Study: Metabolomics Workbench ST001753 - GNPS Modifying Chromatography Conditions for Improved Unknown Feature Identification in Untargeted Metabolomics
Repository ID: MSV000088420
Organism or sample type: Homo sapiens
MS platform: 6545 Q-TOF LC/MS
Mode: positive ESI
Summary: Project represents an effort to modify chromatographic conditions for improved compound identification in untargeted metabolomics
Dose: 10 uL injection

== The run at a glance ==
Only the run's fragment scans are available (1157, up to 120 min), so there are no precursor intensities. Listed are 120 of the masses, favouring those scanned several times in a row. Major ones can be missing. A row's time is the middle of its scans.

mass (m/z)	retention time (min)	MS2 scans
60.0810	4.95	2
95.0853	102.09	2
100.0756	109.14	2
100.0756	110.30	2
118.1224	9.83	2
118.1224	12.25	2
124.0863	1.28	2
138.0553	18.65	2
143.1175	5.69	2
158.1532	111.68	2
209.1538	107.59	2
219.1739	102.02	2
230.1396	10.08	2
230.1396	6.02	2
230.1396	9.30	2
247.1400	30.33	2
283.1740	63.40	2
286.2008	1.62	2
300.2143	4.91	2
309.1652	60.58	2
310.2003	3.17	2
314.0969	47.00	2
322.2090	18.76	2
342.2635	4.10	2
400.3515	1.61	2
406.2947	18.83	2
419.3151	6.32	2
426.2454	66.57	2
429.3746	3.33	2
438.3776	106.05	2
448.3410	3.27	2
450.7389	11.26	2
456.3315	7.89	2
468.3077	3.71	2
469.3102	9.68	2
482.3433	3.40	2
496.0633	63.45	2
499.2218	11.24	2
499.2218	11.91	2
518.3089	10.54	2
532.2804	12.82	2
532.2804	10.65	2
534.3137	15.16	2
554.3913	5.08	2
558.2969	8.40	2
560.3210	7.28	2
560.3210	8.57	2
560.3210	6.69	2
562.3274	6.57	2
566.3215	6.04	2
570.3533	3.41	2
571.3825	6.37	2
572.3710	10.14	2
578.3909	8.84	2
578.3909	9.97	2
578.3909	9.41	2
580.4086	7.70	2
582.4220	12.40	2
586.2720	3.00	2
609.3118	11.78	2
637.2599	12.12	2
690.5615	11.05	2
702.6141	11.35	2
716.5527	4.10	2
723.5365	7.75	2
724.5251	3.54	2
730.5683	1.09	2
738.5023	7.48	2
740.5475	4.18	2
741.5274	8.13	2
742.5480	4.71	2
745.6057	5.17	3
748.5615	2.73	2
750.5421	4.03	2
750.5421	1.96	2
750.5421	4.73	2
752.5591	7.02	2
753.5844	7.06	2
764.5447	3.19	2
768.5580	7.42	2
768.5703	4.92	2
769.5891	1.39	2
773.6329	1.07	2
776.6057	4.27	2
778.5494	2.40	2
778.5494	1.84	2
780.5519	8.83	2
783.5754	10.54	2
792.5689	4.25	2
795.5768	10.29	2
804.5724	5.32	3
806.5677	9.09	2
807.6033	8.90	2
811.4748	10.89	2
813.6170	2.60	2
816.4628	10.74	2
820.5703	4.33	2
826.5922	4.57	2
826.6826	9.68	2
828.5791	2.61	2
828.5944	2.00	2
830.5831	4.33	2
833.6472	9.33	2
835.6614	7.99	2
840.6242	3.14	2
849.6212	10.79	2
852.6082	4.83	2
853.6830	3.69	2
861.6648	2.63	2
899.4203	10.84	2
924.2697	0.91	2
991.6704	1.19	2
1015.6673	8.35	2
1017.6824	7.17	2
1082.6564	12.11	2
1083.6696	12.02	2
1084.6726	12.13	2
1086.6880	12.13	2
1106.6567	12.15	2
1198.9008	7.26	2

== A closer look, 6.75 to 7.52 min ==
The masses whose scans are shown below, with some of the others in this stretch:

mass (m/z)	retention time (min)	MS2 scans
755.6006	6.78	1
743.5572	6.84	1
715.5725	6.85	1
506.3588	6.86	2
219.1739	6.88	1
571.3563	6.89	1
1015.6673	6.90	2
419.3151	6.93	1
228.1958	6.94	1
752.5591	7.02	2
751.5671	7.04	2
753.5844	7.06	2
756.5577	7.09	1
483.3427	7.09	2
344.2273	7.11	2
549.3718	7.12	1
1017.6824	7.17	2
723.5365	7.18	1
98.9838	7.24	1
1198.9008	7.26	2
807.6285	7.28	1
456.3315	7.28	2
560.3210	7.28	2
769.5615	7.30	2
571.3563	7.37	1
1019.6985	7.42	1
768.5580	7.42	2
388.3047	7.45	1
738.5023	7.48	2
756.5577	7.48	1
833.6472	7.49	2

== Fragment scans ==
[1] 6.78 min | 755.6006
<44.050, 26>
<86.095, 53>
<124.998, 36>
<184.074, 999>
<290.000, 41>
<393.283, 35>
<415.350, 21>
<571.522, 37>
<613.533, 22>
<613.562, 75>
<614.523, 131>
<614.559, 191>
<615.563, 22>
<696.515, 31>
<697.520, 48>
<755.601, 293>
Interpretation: Fragments are those of a sphingomyelin. Mass fits SM 38:3;O2, C43H83N2O6P, as [M+H]+. Sum composition; the individual chains are not resolved.
Peak assignments:
m/z 614.523 C36H73NO4P+
m/z 755.601 C43H84N2O6P+ (precursor)

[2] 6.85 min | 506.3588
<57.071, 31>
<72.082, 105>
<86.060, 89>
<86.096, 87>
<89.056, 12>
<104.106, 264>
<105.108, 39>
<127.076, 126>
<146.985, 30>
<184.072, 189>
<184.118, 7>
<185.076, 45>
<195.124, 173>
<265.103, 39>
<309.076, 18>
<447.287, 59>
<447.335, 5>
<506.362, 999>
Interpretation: Ion formula C26H53NO6P+; adduct and structure open. Class: Glycerophospholipids.
Peak assignments:
m/z 57.071 C4H9+
m/z 86.060 C4H8NO+
m/z 86.096 C5H12N+
m/z 104.106 C5H14NO+
m/z 127.076 C7H11O2+
m/z 146.985 C4H4O4P+
m/z 195.124 C11H17NO2+•
m/z 447.287 C23H44O6P+ (C3H9N lost)
m/z 506.362 C26H53NO6P+ (precursor)

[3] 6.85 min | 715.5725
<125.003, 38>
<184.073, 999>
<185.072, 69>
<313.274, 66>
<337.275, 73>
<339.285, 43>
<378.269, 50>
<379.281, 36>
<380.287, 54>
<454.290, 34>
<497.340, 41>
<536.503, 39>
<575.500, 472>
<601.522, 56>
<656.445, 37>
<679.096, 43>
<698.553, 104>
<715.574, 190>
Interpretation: sphingomyelin; SM 35:2;O2; C40H79N2O6P; [M+H]+. Sum composition; the individual chains are not resolved.
Peak assignments:
m/z 313.274 C19H37O3+
m/z 715.574 C40H80N2O6P+ (precursor)

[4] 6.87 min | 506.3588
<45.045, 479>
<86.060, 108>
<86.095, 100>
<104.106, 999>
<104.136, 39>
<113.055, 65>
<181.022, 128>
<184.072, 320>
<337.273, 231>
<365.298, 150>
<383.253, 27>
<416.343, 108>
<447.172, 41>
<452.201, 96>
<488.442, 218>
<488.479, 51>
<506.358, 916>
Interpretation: Ion formula C26H53NO6P+; adduct and structure open. Class: Glycerophospholipids.
Peak assignments:
m/z 86.060 C4H8NO+
m/z 104.106 C5H14NO+
m/z 337.273 C21H37O3+
m/z 506.358 C26H53NO6P+ (precursor)

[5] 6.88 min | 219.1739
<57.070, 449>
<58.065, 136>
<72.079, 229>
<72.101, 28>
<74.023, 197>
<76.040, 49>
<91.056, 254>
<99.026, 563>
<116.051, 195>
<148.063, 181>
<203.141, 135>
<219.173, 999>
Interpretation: Best ion formula, uncertain: C15H23O+. This spectrum alone may not be enough to confirm it. Some main peaks are unassigned, so the spectrum may be mixed.

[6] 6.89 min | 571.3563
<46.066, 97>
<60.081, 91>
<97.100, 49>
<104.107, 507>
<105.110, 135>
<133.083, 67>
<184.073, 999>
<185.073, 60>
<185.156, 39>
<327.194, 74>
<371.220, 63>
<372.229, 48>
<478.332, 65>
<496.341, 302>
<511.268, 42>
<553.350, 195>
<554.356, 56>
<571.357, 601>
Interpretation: Small ions: 104.107 C5H14NO+, 60.081 C3H10N+. No formula scored well. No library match.

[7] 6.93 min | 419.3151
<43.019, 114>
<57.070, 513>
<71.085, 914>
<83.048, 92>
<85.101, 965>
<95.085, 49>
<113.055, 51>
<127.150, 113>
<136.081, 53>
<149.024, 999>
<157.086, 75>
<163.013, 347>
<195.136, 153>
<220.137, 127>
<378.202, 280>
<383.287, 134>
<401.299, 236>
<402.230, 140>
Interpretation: Best ion formula, uncertain: C26H43O4+. This spectrum alone may not be enough to confirm it.
Peak assignments:
m/z 43.019 C2H3O+
m/z 57.070 C4H9+
m/z 71.085 C5H11+
m/z 85.101 C6H13+
m/z 95.085 C7H11+
m/z 149.024 C8H5O3+
m/z 157.086 C8H13O3+

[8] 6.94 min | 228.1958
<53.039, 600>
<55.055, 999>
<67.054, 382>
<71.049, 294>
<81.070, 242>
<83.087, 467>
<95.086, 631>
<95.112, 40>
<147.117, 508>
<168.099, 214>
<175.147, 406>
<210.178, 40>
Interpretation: Ion formula C13H26NO2+; adduct and structure open.
Peak assignments:
m/z 53.039 C4H5+
m/z 67.054 C5H7+
m/z 71.049 C4H7O+
m/z 81.070 C6H9+
m/z 95.086 C7H11+
m/z 147.117 C11H15+

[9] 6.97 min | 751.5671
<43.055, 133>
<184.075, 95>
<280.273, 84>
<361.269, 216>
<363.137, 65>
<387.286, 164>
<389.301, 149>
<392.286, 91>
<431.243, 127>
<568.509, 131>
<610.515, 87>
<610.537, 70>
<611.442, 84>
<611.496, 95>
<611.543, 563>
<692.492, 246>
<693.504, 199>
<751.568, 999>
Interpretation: Precursor loses C3H9N to 692.492. Small ions: 43.055 C3H7+. No formula scored well. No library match.

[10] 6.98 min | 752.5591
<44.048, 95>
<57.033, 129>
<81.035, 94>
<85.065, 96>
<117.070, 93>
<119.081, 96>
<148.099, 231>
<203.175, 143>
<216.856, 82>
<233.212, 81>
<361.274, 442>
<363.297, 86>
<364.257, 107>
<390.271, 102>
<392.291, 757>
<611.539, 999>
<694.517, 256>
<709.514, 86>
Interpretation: Ion formula C43H79NO7P+; adduct and structure open. Class: Glycerophospholipids.
Peak assignments:
m/z 57.033 C3H5O+
m/z 85.065 C5H9O+
m/z 117.070 C9H9+
m/z 233.212 C13H29O3+
m/z 361.274 C23H37O3+
m/z 392.291 C20H43NO4P+
m/z 611.539 C41H71O3+
m/z 694.517 C40H73NO6P+ (C3H6O lost)
m/z 709.514 C41H74O7P+ (C2H5N lost)

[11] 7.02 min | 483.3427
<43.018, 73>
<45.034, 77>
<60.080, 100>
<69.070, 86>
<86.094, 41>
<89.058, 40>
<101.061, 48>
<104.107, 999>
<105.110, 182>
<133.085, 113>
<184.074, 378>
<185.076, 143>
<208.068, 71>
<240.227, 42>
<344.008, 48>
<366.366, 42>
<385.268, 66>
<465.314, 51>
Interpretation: Small ions: 104.107 C5H14NO+, 69.070 C5H9+, 60.080 C3H10N+, 45.034 C2H5O+, 43.018 C2H3O+. Ranked ion formulas (unconfirmed): C26H47N2O6+ 0.40. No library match.

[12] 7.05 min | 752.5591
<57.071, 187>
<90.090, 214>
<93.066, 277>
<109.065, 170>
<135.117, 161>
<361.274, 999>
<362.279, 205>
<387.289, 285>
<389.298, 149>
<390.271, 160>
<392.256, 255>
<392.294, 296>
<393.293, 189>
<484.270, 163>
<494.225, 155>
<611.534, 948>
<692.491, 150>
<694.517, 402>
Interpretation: Ion formula C43H79NO7P+; adduct and structure open. A better scan would help confirm this.

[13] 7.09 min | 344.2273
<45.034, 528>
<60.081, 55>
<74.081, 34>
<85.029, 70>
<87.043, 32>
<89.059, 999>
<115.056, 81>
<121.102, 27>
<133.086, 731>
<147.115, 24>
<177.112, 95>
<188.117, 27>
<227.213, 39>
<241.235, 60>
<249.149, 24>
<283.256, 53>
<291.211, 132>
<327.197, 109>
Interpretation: Small ions: 133.086 C6H13O3+, 89.059 C4H9O2+, 85.029 C4H5O2+, 60.081 C3H10N+. No formula scored well. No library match.

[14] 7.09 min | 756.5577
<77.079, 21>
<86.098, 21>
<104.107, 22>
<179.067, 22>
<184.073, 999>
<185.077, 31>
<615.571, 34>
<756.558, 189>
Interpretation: Ion C42H79NO8P+, likely [M+H]+ of C42H78NO8P; structure open. Class: Glycerophospholipids.

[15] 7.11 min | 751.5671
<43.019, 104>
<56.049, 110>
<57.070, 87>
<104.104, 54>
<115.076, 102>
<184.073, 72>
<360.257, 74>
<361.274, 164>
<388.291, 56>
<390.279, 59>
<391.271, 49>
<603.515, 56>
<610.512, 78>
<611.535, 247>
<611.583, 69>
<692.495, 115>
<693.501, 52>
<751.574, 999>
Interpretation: Precursor loses C3H9N to 692.495. Small ions: 115.076 C6H11O2+, 57.070 C4H9+, 56.049 C3H6N+. No formula scored well. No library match.

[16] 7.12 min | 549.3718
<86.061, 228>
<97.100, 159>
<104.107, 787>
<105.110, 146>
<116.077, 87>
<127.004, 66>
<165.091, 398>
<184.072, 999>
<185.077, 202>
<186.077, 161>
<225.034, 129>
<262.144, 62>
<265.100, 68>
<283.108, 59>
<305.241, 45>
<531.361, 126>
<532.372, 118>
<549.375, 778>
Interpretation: Precursor loses H2O to 531.361. Small ions: 165.091 C10H13O2+, 104.107 C5H14NO+, 97.100 C7H13+, 86.061 C4H8NO+. No formula scored well. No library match.

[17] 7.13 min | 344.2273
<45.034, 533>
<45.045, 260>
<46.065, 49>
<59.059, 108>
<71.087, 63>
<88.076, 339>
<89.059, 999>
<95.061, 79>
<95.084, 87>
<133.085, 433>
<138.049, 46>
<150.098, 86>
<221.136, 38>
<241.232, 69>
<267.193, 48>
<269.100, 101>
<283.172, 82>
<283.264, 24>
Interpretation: Small ions: 95.061 C5H7N2+, 89.059 C4H9O2+, 45.034 C2H5O+. No formula scored well. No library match.

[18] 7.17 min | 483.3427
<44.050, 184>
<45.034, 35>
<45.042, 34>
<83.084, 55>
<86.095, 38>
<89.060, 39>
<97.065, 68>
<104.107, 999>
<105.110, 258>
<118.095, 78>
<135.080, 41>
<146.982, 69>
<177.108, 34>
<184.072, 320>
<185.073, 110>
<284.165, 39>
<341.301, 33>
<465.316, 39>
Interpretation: Small ions: 104.107 C5H14NO+, 97.065 C6H9O+, 44.050 C2H6N+. No formula scored well. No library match.

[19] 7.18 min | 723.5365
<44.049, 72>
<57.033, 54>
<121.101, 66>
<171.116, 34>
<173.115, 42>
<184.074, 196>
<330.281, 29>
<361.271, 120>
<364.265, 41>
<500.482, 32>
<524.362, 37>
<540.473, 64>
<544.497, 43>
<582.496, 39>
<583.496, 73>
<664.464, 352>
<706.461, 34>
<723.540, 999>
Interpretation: Precursor loses C3H9N to 664.464. Small ions: 171.116 C13H15+, 121.101 C9H13+, 57.033 C3H5O+, 44.049 C2H6N+. No formula scored well. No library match.

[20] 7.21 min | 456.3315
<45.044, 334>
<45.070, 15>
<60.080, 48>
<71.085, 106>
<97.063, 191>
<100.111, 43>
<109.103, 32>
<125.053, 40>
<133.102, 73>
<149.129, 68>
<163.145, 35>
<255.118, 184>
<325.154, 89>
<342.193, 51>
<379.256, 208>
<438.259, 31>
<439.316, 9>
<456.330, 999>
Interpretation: Small ions: 133.102 C10H13+, 71.085 C5H11+, 60.080 C3H10N+. No formula scored well. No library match.

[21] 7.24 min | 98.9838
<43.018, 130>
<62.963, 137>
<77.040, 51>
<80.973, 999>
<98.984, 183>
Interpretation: Best ion formula, uncertain: C2H4KO2+.
Chance of each structure for C2H4O2 [M+K]+:
acetate, CC(=O)O: 0.27
not listed: 0.73
Peak assignments:
m/z 43.018 C2H3O+ (HKO lost)
m/z 62.963 C2K+ (2 H2O lost)
m/z 80.973 C2H2KO+ (H2O lost)
m/z 98.984 C2H4KO2+ (precursor)

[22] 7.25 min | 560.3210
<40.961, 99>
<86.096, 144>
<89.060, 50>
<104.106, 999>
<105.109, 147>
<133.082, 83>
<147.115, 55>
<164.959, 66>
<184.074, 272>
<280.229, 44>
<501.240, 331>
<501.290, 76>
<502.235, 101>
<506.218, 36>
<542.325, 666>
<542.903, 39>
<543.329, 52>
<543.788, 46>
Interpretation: Small ions: 104.106 C5H14NO+, 86.096 C5H12N+. No formula scored well. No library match.

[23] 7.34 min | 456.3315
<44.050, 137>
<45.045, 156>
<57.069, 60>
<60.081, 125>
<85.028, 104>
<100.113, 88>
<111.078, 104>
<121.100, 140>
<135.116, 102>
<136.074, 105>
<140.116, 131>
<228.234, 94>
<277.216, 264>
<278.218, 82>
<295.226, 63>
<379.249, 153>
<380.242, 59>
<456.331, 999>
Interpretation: A weak lead: CAR 18:2;O2, C25H45NO6, [M+H]+.

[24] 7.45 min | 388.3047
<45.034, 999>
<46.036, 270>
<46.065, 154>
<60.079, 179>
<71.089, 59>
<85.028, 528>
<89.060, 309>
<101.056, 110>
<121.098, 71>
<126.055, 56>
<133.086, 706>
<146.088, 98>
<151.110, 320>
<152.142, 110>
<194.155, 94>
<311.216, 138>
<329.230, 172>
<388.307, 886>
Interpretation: Best ion formula, uncertain: C21H42NO5+.
Peak assignments:
m/z 45.034 C2H5O+
m/z 46.065 C2H8N+
m/z 85.028 C4H5O2+
m/z 126.055 C6H8NO2+
m/z 152.142 C10H18N+
m/z 329.230 C18H33O5+ (C3H9N lost)
m/z 388.307 C21H42NO5+ (precursor)

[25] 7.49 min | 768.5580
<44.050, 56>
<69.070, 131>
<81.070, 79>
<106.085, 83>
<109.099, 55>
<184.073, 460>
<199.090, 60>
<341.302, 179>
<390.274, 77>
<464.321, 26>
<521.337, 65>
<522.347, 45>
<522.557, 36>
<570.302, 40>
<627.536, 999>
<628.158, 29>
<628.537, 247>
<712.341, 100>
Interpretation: Precursor loses C2H8NO4P to 627.536. Small ions: 81.070 C6H9+, 69.070 C5H9+, 44.050 C2H6N+. No formula scored well. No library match.

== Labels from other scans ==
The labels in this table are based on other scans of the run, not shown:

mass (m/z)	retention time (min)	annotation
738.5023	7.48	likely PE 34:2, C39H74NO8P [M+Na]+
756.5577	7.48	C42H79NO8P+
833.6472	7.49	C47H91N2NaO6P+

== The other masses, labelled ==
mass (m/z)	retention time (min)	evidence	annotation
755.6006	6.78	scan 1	SM 38:3;O2, C43H83N2O6P [M+H]+
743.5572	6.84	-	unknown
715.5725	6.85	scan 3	SM 35:2;O2, C40H79N2O6P [M+H]+
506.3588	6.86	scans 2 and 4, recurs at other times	C26H53NO6P+ (perhaps background, or a peak's tail)
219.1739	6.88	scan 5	tentatively C15H23O+ (the spectrum may be mixed)
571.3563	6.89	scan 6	unknown
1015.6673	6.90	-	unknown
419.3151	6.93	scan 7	tentatively C26H43O4+
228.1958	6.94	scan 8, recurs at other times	C13H26NO2+ (perhaps background, or a peak's tail)
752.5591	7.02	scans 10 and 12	C43H79NO7P+
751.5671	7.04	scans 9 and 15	unknown
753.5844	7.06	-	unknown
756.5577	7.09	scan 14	probably C42H78NO8P [M+H]+
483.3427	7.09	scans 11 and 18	unknown
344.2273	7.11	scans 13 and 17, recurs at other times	unknown (perhaps background, or a peak's tail)
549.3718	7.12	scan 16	unknown
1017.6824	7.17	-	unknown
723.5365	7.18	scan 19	unknown
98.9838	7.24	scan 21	tentatively C2H4KO2+
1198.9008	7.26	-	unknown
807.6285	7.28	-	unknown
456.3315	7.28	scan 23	tentatively CAR 18:2;O2, C25H45NO6 [M+H]+
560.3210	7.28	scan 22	unknown
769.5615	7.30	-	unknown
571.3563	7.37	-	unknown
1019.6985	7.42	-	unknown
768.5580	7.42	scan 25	unknown
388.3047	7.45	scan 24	tentatively C21H42NO5+